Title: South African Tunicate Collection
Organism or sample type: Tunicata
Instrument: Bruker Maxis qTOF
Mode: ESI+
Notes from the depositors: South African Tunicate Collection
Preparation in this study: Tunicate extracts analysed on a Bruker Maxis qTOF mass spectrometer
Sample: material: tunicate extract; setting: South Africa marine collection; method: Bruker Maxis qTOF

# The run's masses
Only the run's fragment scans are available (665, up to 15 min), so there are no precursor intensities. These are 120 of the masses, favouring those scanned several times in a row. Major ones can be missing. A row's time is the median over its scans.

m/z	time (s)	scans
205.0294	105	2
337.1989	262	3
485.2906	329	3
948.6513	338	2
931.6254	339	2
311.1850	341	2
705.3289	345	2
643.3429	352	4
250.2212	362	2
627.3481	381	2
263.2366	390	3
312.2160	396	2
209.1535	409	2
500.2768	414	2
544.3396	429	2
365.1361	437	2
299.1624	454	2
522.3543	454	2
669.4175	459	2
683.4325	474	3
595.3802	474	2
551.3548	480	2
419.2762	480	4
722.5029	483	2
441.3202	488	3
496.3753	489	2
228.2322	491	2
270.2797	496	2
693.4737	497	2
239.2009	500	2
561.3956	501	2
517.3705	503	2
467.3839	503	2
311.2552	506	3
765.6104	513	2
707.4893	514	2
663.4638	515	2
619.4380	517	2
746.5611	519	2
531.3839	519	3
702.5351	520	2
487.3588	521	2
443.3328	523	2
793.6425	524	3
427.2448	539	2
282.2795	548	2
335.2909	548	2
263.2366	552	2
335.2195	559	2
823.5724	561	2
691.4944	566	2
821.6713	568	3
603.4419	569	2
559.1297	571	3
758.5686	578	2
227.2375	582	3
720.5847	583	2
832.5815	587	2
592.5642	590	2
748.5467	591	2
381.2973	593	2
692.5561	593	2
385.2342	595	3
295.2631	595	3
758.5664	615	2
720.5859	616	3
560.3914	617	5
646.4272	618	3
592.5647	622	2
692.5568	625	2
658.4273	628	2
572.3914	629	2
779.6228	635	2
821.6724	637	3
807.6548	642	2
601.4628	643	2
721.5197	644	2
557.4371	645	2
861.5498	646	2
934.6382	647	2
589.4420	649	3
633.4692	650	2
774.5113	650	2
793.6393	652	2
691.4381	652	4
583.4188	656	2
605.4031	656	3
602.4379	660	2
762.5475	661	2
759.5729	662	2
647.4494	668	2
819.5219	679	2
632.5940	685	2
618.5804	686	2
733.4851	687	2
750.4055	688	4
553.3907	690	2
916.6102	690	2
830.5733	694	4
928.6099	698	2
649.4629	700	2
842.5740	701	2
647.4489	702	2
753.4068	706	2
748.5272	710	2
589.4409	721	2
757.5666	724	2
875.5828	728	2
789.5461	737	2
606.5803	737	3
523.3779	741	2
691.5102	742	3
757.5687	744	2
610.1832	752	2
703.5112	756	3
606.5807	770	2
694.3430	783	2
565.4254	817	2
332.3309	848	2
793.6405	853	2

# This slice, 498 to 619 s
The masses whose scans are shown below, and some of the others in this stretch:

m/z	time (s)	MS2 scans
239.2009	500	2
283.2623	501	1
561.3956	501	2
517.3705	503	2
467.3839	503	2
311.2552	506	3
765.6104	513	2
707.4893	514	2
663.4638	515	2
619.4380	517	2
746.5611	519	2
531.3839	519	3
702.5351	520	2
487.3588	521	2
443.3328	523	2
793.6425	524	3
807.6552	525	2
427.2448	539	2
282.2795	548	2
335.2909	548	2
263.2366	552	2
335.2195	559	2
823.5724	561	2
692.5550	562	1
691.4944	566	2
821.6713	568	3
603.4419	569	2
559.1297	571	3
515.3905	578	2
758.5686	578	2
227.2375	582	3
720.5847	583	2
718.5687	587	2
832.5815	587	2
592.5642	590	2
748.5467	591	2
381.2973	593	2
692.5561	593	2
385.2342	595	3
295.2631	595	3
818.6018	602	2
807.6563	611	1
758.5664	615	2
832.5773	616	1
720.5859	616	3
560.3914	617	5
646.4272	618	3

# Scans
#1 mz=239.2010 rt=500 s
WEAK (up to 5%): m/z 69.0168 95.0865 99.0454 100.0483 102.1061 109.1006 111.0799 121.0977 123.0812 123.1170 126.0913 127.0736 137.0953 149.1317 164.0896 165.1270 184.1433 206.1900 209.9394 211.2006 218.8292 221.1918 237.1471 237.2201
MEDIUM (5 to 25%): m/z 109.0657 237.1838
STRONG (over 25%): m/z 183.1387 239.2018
Composition C15H27O2+; not identified further. Estimated probability 0.99.
Peak formulas, by exact mass: 95.0865 C7H11+; 99.0454 C5H7O2+; 109.0657 C7H9O+; 109.1006 C8H13+; 111.0799 C7H11O+; 123.0812 C8H11O+; 123.1170 C9H15+; 137.0953 C9H13O+; 149.1317 C11H17+; 165.1270 C11H17O+; 183.1387 C11H19O2+; 221.1918 C15H25O+; 239.2018 C15H27O2+ (precursor)

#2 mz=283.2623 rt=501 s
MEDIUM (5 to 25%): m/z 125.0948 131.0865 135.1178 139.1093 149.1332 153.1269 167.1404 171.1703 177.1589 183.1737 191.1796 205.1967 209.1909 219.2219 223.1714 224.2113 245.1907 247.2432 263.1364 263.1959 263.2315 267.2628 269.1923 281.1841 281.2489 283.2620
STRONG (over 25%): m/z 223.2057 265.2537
Composition C18H35O2+; not identified further. Estimated probability 0.99.
Peak formulas, by exact mass: 135.1178 C10H15+; 149.1332 C11H17+; 153.1269 C10H17O+; 183.1737 C12H23O+; 205.1967 C15H25+; 209.1909 C14H25O+; 223.2057 C15H27O+; 247.2432 C18H31+; 265.2537 C18H33O+; 283.2620 C18H35O2+ (precursor)

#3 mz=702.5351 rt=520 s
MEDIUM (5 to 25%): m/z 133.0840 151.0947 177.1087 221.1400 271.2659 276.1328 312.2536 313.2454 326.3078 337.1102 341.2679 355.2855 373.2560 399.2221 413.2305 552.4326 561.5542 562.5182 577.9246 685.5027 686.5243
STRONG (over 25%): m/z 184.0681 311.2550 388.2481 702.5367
Ion formula probably C35H76NO12+. The call may need more than this one scan.

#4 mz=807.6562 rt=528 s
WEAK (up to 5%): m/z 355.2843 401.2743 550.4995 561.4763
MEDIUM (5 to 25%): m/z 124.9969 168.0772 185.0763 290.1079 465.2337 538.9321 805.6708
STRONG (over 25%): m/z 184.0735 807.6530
Composition C44H92N2O8P+; not identified further. Estimated probability 1.00. Likely class: Glycerophospholipids.
Peak formulas, by exact mass: 184.0735 C5H15NO4P+; 355.2843 C21H39O4+; 550.4995 C31H69NO4P+; 807.6530 C44H92N2O8P+ (precursor)

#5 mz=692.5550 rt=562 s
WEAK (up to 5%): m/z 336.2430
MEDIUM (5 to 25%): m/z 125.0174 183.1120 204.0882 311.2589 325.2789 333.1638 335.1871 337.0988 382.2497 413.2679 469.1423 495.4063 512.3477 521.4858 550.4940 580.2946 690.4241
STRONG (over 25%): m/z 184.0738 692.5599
ether phosphatidylcholine; PC O-30:0; C38H78NO7P; [M+H]+.
Peak formulas, by exact mass: 184.0738 C5H15NO4P+; 311.2589 C19H35O3+; 413.2679 C19H42O7P+; 550.4940 C31H69NO4P+; 692.5599 C38H79NO7P+ (precursor)

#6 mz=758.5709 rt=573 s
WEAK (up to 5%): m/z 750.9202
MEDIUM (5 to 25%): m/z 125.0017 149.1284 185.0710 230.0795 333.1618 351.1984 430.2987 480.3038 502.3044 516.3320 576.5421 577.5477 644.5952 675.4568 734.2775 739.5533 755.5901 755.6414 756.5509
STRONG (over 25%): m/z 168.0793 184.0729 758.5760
PC 34:2, C42H80NO8P, [M+H]+; phosphatidylcholine by its class-specific fragments.
Peak formulas, by exact mass: 168.0793 C5H15NO3P+; 184.0729 C5H15NO4P+; 230.0795 C6H17NO6P+; 758.5760 C42H81NO8P+ (precursor)

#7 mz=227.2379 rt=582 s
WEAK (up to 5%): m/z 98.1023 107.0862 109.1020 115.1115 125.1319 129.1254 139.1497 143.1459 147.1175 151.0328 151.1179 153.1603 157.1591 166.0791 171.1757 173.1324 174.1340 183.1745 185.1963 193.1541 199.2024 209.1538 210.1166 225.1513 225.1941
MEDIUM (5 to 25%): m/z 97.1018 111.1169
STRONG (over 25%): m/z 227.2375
Likely formula C15H30O ([M+H]+, ion C15H31O+). Estimated probability 0.92. Likely class: Organooxygen compounds.
Peak formulas, by exact mass: 97.1018 C7H13+; 109.1020 C8H13+; 111.1169 C8H15+; 115.1115 C7H15O+; 125.1319 C9H17+; 139.1497 C10H19+; 157.1591 C10H21O+; 171.1757 C11H23O+; 183.1745 C12H23O+; 227.2375 C15H31O+ (precursor)
Ranked candidates for C15H30O [M+H]+: 2-pentadecanone, CCCCCCCCCCCCCC(C)=O (6%); 8-pentadecanone, CCCCCCCC(=O)CCCCCCC (6%); other (88%)

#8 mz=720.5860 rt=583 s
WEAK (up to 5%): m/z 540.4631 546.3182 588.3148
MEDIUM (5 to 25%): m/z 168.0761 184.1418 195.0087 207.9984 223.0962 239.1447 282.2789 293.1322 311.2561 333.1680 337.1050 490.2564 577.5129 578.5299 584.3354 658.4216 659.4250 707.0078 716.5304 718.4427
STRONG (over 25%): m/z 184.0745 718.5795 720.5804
Level 3: PC O-32:0 | C40H82NO7P | [M+H]+.
Peak formulas, by exact mass: 184.0745 C5H15NO4P+; 223.0962 C12H15O4+; 239.1447 C17H19O+; 282.2789 C18H36NO+; 311.2561 C19H35O3+; 578.5299 C33H73NO4P+

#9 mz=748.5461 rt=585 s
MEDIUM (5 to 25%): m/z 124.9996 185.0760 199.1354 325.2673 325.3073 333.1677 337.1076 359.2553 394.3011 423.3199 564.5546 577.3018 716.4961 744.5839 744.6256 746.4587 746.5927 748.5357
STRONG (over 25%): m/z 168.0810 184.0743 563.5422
Likely formula C40H78NO9P ([M+H]+, ion C40H79NO9P+). Estimated probability 1.00. Likely class: Glycerophospholipids.
Peak formulas, by exact mass: 124.9996 C2H6O4P+; 168.0810 C12H10N+; 184.0743 C5H15NO4P+; 563.5422 C37H71O3+

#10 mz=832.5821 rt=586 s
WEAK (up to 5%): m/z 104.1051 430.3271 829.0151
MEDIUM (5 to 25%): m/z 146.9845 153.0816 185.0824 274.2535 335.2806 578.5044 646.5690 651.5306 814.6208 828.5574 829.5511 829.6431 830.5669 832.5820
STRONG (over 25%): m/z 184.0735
Likely formula C48H82NO8P ([M+H]+, ion C48H83NO8P+). Estimated probability 0.90. Likely class: Glycerophospholipids.
Peak formulas, by exact mass: 146.9845 C4H4O4P+; 184.0735 C5H15NO4P+; 185.0824 C9H13O4+; 274.2535 C19H32N+; 335.2806 C18H39O5+; 832.5820 C48H83NO8P+ (precursor)

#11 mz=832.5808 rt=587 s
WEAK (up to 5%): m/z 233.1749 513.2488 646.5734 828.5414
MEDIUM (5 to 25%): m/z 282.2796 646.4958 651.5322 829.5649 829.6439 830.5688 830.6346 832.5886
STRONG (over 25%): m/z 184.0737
phosphatidylcholine; PC 40:7; C48H82NO8P; [M+H]+. Sum composition; the individual chains are not resolved.
Peak formulas, by exact mass: 184.0737 C5H15NO4P+; 233.1749 C12H25O4+; 282.2796 C18H36NO+; 646.4958 C39H69NO4P+; 832.5886 C48H83NO8P+ (precursor)

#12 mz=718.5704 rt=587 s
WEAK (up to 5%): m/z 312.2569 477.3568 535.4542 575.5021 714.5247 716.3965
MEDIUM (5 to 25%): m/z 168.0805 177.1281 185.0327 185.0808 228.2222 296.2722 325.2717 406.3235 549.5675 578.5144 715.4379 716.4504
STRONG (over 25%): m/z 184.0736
Level 3: PC O-32:1 | C40H80NO7P | [M+H]+.
Peak formulas, by exact mass: 168.0805 C12H10N+; 177.1281 C12H17O+; 184.0736 C5H15NO4P+; 185.0808 C9H13O4+; 325.2717 C20H37O3+; 575.5021 C37H67O4+; 578.5144 C36H68NO4+

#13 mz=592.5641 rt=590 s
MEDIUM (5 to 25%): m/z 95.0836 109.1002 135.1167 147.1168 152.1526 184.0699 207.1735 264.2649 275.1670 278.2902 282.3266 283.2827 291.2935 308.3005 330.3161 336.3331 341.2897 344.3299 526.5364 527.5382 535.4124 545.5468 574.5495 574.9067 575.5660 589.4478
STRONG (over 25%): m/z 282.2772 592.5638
Fragments with one fitting formula: 147.1168 C11H15+, 135.1167 C10H15+.

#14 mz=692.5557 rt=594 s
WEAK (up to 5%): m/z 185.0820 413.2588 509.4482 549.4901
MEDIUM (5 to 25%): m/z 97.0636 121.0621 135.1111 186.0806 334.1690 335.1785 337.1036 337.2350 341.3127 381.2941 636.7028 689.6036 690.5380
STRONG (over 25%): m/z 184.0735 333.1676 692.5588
ether phosphatidylcholine; PC O-30:0; C38H78NO7P; [M+H]+.
Peak formulas, by exact mass: 184.0735 C5H15NO4P+; 185.0820 C9H13O4+; 549.4901 C35H65O4+; 692.5588 C38H79NO7P+ (precursor)

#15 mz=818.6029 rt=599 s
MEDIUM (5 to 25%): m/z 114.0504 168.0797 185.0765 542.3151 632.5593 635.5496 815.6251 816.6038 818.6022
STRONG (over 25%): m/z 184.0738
ether phosphatidylcholine; PC O-40:7; C48H84NO7P; [M+H]+.
Peak formulas, by exact mass: 184.0738 C5H15NO4P+; 818.6022 C48H85NO7P+ (precursor)

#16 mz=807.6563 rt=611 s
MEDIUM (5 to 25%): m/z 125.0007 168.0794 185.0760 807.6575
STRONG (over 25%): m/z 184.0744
Composition C44H92N2O8P+; not identified further. Estimated probability 1.00. Likely class: Glycerophospholipids.
Peak formulas, by exact mass: 125.0007 C2H6O4P+; 168.0794 C5H15NO3P+; 184.0744 C5H15NO4P+; 807.6575 C44H92N2O8P+ (precursor)

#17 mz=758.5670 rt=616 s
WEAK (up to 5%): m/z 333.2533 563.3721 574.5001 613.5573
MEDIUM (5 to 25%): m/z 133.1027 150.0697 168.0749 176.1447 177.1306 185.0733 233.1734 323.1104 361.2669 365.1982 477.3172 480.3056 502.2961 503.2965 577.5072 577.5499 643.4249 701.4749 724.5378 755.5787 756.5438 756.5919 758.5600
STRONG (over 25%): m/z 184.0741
phosphatidylcholine; PC 34:2; C42H80NO8P; [M+H]+.
Peak formulas, by exact mass: 133.1027 C10H13+; 176.1447 C12H18N+; 184.0741 C5H15NO4P+; 233.1734 C12H25O4+; 333.2533 C18H38O3P+; 480.3056 C23H47NO7P+; 502.2961 C25H45NO7P+; 563.3721 C29H56O8P+; 613.5573 C41H73O3+

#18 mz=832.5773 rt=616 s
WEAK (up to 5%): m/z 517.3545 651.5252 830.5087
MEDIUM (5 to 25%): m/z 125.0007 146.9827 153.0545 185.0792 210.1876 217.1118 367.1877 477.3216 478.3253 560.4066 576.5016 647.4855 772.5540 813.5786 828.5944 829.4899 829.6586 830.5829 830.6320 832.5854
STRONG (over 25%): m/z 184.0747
Likely formula C48H82NO8P ([M+H]+, ion C48H83NO8P+). A better scan would help confirm this. Estimated probability 0.71.
Peak formulas, by exact mass: 125.0007 C2H6O4P+; 153.0545 C8H9O3+; 367.1877 C16H32O7P+; 560.4066 C30H59NO6P+; 576.5016 C36H66NO4+; 832.5854 C48H83NO8P+ (precursor)

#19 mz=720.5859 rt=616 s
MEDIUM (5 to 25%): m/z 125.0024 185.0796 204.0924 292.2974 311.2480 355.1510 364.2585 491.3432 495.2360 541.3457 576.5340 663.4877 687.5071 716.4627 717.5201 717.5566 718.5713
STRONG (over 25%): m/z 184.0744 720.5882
Level 3: PC O-32:0 | C40H82NO7P | [M+H]+.
Peak formulas, by exact mass: 184.0744 C5H15NO4P+; 576.5340 C37H70NO3+; 720.5882 C40H83NO7P+ (precursor)

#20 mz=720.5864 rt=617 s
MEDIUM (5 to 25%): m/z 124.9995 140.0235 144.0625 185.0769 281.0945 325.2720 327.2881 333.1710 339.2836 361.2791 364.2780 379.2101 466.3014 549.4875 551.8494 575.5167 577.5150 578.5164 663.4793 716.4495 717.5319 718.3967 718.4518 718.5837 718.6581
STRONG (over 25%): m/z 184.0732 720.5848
ether phosphatidylcholine; PC O-32:0; C40H82NO7P; [M+H]+.
Peak formulas, by exact mass: 124.9995 C2H6O4P+; 184.0732 C5H15NO4P+; 325.2720 C20H37O3+; 327.2881 C20H39O3+; 575.5167 C34H72O4P+; 720.5848 C40H83NO7P+ (precursor)

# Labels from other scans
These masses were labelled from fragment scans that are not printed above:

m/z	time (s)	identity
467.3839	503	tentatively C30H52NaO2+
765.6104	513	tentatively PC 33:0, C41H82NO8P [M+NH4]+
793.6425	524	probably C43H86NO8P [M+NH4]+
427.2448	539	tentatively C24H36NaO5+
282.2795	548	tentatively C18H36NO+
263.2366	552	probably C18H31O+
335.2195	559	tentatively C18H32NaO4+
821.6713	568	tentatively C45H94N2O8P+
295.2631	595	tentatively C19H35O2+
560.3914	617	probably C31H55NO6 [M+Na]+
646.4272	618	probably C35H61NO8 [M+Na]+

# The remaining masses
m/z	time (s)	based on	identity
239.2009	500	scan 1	C15H27O2+
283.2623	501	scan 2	C18H35O2+
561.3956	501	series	probably an ethoxylated polymer, in a series with steps of C2H4O
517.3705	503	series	probably an ethoxylated polymer, in a series with steps of C2H4O
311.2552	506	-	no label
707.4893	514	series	probably an ethoxylated polymer, in a series with steps of C2H4O
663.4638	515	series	probably an ethoxylated polymer, in a series with steps of C2H4O
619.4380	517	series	probably an ethoxylated polymer, in a series with steps of C2H4O
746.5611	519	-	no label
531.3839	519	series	probably an ethoxylated polymer, in a series with steps of C2H4O
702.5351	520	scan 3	tentatively C35H76NO12+
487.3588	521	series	probably an ethoxylated polymer, in a series with steps of C2H4O
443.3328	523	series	probably an ethoxylated polymer, in a series with steps of C2H4O
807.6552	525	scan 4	C44H92N2O8P+
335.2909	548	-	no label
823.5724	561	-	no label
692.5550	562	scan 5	PC O-30:0, C38H78NO7P [M+H]+
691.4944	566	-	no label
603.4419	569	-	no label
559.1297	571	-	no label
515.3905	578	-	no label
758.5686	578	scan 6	PC 34:2, C42H80NO8P [M+H]+
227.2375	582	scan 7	probably C15H30O [M+H]+
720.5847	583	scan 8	PC O-32:0, C40H82NO7P [M+H]+
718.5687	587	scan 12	PC O-32:1, C40H80NO7P [M+H]+
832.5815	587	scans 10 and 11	PC 40:7, C48H82NO8P [M+H]+
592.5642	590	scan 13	no label
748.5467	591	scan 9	probably C40H78NO9P [M+H]+
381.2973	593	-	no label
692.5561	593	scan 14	PC O-30:0, C38H78NO7P [M+H]+
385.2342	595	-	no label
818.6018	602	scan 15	PC O-40:7, C48H84NO7P [M+H]+
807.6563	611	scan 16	C44H92N2O8P+
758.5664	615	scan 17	PC 34:2, C42H80NO8P [M+H]+
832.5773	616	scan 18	probably C48H82NO8P [M+H]+
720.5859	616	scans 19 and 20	PC O-32:0, C40H82NO7P [M+H]+